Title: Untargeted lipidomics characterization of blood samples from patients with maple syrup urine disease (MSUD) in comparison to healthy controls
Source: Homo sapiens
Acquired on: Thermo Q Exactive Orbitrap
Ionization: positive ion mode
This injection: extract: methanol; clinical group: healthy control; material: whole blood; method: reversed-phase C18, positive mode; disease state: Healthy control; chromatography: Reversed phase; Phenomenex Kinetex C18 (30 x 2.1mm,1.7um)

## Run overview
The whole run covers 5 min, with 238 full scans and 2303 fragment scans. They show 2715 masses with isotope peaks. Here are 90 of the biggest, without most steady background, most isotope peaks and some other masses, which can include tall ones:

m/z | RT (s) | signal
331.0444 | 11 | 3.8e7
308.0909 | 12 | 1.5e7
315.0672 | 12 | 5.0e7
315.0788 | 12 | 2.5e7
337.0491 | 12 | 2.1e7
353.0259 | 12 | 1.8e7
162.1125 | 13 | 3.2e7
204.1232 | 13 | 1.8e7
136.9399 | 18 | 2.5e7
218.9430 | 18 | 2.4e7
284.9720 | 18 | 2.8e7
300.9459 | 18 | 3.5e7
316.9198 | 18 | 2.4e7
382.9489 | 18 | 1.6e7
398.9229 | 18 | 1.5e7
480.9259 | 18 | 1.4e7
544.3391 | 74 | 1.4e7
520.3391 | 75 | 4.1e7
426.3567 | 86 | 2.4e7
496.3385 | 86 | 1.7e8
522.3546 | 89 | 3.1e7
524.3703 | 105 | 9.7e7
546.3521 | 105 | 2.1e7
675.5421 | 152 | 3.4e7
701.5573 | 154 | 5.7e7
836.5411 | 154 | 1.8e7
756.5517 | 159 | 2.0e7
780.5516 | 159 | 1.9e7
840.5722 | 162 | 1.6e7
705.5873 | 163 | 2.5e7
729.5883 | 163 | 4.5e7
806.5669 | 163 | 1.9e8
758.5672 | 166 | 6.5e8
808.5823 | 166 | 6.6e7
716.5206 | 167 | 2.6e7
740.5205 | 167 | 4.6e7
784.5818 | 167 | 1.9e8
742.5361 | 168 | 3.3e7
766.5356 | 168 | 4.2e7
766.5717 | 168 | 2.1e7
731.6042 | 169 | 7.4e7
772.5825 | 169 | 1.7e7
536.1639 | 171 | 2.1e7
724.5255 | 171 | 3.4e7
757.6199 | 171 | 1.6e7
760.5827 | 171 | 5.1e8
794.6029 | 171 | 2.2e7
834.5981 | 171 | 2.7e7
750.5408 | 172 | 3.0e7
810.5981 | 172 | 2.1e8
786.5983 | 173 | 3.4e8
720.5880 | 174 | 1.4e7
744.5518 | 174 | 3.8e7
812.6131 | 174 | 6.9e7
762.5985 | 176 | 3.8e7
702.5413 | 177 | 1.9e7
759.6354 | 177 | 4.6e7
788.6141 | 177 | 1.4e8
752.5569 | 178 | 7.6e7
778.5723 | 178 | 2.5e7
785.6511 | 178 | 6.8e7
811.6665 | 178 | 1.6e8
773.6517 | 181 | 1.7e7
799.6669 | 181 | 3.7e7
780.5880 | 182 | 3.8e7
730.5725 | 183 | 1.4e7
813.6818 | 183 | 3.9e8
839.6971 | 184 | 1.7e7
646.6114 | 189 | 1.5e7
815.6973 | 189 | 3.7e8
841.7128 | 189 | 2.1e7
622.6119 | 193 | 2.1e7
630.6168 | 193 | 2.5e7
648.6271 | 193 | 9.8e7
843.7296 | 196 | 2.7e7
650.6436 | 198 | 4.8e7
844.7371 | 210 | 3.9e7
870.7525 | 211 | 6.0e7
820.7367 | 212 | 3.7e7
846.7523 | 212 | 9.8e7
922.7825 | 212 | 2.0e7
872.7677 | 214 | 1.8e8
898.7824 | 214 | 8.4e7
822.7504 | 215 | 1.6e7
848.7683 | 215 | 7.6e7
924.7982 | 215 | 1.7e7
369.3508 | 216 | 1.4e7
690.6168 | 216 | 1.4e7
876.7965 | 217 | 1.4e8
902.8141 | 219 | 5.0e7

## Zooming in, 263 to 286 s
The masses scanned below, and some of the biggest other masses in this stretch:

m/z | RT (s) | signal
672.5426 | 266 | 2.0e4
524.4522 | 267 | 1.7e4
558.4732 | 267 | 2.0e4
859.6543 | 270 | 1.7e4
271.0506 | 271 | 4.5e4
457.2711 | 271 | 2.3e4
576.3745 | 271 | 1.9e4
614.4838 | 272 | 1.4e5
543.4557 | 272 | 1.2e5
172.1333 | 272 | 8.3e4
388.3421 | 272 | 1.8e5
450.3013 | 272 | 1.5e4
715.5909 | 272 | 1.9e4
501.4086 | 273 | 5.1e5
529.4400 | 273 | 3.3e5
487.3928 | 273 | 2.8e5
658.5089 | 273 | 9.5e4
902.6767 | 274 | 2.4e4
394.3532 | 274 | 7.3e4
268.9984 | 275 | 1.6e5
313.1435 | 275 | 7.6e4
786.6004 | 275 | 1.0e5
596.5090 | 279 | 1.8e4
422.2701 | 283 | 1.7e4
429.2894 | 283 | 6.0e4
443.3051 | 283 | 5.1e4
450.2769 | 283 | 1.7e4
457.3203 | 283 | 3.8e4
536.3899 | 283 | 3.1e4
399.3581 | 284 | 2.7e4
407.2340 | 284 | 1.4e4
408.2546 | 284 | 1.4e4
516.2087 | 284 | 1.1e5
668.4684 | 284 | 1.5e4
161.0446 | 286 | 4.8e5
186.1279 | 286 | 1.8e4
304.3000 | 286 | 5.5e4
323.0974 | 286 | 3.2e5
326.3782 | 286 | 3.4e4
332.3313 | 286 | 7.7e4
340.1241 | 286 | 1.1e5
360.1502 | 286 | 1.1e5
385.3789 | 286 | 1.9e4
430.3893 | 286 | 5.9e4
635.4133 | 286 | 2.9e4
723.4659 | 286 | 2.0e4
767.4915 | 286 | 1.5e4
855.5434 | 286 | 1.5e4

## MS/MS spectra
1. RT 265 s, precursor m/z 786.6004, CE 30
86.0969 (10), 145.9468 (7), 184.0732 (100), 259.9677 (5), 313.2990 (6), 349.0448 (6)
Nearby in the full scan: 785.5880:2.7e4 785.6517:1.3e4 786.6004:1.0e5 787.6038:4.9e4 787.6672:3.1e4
[M+H]+ of PC 36:2, C44H84NO8P (rule-based lipid annotation). Only the total of carbons and double bonds is known.
Assigned peaks: m/z 86.0969 C5H12N+; m/z 184.0732 C5H15NO4P+

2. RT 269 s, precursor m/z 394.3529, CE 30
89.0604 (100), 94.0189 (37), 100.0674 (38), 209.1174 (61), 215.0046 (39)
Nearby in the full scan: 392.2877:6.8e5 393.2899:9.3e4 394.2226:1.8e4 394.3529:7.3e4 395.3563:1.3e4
Composition C21H48NO5+; not identified further. A better scan would help confirm this.

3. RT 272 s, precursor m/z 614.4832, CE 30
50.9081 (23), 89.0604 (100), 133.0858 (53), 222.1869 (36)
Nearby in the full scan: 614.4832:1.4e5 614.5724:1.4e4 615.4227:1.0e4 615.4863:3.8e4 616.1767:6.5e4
Tentative composition C31H68NO10+. Estimated probability 0.81.
Assigned peaks: m/z 89.0604 C4H9O2+; m/z 133.0858 C6H13O3+; m/z 222.1869 C14H24NO+

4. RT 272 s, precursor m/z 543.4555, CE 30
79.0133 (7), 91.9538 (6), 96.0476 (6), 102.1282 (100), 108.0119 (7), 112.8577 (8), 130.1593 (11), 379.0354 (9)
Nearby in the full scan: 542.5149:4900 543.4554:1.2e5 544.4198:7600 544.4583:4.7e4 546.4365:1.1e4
Tentative composition C27H63N2O8+. Another ion of the same compound would help confirm this. Estimated probability 0.70.
Assigned peaks: m/z 102.1282 C6H16N+; m/z 130.1593 C8H20N+

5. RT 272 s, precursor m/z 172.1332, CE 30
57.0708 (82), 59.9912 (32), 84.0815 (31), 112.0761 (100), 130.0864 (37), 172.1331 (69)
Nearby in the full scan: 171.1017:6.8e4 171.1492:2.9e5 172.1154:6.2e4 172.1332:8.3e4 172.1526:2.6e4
Likely formula C9H17NO2 ([M+H]+, ion C9H18NO2+). Estimated probability 0.72. The spectrum may be mixed.
Assigned peaks: m/z 57.0708 C4H9+; m/z 84.0815 C5H10N+; m/z 112.0761 C6H10NO+; m/z 130.0864 C6H12NO2+; m/z 172.1331 C9H18NO2+ (precursor)

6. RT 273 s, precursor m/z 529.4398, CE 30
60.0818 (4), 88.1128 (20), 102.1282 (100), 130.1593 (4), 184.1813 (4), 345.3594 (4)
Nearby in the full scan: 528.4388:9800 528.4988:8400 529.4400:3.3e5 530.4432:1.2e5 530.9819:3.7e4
No confident match or formula.

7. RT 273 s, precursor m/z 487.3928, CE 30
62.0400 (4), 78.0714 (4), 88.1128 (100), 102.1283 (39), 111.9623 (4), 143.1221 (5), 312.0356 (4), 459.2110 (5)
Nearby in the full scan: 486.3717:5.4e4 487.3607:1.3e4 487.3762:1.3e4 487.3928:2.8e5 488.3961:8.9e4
Unknown.

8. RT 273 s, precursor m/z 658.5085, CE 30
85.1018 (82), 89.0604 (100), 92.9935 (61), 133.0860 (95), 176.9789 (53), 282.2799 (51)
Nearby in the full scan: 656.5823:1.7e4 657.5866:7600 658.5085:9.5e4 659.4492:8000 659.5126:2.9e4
Tentative composition C33H72NO11+. Estimated probability 0.73.
Assigned peaks: m/z 85.1018 C6H13+; m/z 89.0604 C4H9O2+; m/z 133.0860 C6H13O3+; m/z 282.2799 C18H36NO+

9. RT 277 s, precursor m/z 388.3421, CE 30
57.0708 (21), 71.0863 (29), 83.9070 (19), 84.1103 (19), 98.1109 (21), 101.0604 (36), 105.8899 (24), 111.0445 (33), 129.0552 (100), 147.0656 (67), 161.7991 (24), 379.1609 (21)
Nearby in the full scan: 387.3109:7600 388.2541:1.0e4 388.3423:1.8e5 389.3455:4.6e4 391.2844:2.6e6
[M+NH4]+ of C22H42O4, probably Di(2-ethylhexyl) adipate, CCCCC(CC)COC(=O)CCCCC(=O)OCC(CC)CCCC. Estimated probability 0.89. Likely class: Fatty Acyls.
Assigned peaks: m/z 57.0708 C4H9+; m/z 71.0863 C5H11+; m/z 101.0604 C5H9O2+; m/z 111.0445 C6H7O2+; m/z 129.0552 C6H9O3+; m/z 147.0656 C6H11O4+
Structure candidates for C22H42O4 [M+NH4]+, most likely first: Di(2-ethylhexyl) adipate, CCCCC(CC)COC(=O)CCCCC(=O)OCC(CC)CCCC 0.89; something else 0.11

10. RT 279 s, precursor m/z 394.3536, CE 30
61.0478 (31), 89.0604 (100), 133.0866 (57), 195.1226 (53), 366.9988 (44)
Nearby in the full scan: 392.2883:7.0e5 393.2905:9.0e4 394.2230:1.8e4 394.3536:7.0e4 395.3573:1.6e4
Likely formula C21H44O5 ([M+NH4]+, ion C21H48NO5+). Estimated probability 0.91. Likely class: Organooxygen compounds. A better scan would help confirm this.
Structure candidates for C21H44O5 [M+NH4]+, most likely first: 2-[2-[2-(2-tridecoxyethoxy)ethoxy]ethoxy]ethanol, CCCCCCCCCCCCCOCCOCCOCCOCCO 0.12; 2-[2-[2-(2-tridecan-7-yloxyethoxy)ethoxy]ethoxy]ethanol, CCCCCCC(CCCCCC)OCCOCCOCCOCCO 0.06; CCCCCCCCCCCC(C)OCCOCCOCCOCCO (in silico) 0.04; something else 0.78

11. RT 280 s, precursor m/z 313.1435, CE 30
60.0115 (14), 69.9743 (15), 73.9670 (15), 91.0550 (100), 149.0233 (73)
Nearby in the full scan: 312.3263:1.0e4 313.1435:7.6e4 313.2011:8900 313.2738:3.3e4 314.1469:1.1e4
Benzyl butyl phthalate, CCCCOC(=O)c1ccccc1C(=O)OCc1ccccc1 or a close isomer (C19H20O4, [M+H]+). Estimated probability 0.93. Likely class: Benzene and substituted derivatives.
Assigned peaks: m/z 91.0550 C7H7+; m/z 149.0233 C8H5O3+

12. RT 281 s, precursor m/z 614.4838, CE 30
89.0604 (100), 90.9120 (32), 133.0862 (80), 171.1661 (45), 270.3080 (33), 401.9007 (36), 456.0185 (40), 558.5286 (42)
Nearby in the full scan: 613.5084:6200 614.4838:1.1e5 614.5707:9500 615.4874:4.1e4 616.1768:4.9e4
Tentative composition C31H68NO10+. A better scan would help confirm this. Much of the strong signal is not assigned to this ion.

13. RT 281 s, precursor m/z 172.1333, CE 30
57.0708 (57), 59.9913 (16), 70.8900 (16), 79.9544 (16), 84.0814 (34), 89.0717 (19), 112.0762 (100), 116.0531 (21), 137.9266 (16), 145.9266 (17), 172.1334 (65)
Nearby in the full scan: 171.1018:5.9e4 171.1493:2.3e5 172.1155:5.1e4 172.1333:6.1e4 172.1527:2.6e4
Tentative composition C9H18NO2+. The call may need more than this one scan. Estimated probability 0.64. The spectrum may be mixed.
Assigned peaks: m/z 57.0708 C4H9+; m/z 84.0814 C5H10N+; m/z 112.0762 C6H10NO+; m/z 172.1334 C9H18NO2+ (precursor)

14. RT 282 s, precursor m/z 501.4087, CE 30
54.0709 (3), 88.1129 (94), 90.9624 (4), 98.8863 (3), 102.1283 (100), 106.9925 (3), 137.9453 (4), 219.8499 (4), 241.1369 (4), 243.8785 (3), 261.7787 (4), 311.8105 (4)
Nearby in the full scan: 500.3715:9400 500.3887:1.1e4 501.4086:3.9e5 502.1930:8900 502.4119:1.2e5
No confident match or formula.

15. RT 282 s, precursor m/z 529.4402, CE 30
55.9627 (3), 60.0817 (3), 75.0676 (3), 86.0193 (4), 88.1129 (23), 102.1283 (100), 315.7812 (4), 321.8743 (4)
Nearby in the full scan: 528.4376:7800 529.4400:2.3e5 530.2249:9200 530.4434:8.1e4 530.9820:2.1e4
Unassigned.

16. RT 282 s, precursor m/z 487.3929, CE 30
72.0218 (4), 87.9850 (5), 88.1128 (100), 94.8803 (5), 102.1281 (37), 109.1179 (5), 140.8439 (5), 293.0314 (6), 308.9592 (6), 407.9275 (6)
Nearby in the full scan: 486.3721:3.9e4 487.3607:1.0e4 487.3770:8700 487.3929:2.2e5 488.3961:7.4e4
Unassigned.

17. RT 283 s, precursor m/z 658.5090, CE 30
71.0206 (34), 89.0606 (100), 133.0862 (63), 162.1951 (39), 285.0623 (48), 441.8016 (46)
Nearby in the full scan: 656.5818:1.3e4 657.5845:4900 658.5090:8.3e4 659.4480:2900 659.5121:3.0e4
Likely formula C33H68O11 ([M+NH4]+, ion C33H72NO11+).

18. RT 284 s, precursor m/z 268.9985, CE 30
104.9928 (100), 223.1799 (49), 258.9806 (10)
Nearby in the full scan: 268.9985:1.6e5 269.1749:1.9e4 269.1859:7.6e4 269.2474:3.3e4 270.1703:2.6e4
Reads as salt cluster ion (C6H9O6Na4+). A better scan would help confirm this. Estimated probability 0.95. The spectrum may be mixed.

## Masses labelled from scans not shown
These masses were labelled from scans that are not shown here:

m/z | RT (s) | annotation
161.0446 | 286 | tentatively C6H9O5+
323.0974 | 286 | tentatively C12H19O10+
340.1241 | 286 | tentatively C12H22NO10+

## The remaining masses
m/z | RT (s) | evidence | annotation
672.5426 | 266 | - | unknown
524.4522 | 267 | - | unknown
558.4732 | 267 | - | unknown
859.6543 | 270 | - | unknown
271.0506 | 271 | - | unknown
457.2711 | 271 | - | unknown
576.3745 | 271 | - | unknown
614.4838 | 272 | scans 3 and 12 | tentatively C31H68NO10+
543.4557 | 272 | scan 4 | tentatively C27H63N2O8+
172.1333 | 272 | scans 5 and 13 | probably C9H17NO2 [M+H]+ (the spectrum may be mixed)
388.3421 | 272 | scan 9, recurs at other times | likely Di(2-ethylhexyl) adipate, C22H42O4 [M+NH4]+, usually a lab contaminant (perhaps background, or a peak's tail)
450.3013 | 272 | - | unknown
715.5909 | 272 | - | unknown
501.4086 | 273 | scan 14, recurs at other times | unknown (perhaps background, or a peak's tail)
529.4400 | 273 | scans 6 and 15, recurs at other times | unknown (perhaps background, or a peak's tail)
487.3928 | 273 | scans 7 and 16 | unknown
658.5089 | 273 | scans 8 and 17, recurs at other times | probably C33H68O11 [M+NH4]+ (perhaps background, or a peak's tail)
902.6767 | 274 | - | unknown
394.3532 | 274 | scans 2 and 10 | probably C21H44O5 [M+NH4]+
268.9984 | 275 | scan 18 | probably a salt cluster ion
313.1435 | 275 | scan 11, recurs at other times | Benzyl butyl phthalate or an isomer, C19H20O4 [M+H]+, usually a lab contaminant (perhaps background, or a peak's tail)
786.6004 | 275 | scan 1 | PC 36:2, C44H84NO8P [M+H]+
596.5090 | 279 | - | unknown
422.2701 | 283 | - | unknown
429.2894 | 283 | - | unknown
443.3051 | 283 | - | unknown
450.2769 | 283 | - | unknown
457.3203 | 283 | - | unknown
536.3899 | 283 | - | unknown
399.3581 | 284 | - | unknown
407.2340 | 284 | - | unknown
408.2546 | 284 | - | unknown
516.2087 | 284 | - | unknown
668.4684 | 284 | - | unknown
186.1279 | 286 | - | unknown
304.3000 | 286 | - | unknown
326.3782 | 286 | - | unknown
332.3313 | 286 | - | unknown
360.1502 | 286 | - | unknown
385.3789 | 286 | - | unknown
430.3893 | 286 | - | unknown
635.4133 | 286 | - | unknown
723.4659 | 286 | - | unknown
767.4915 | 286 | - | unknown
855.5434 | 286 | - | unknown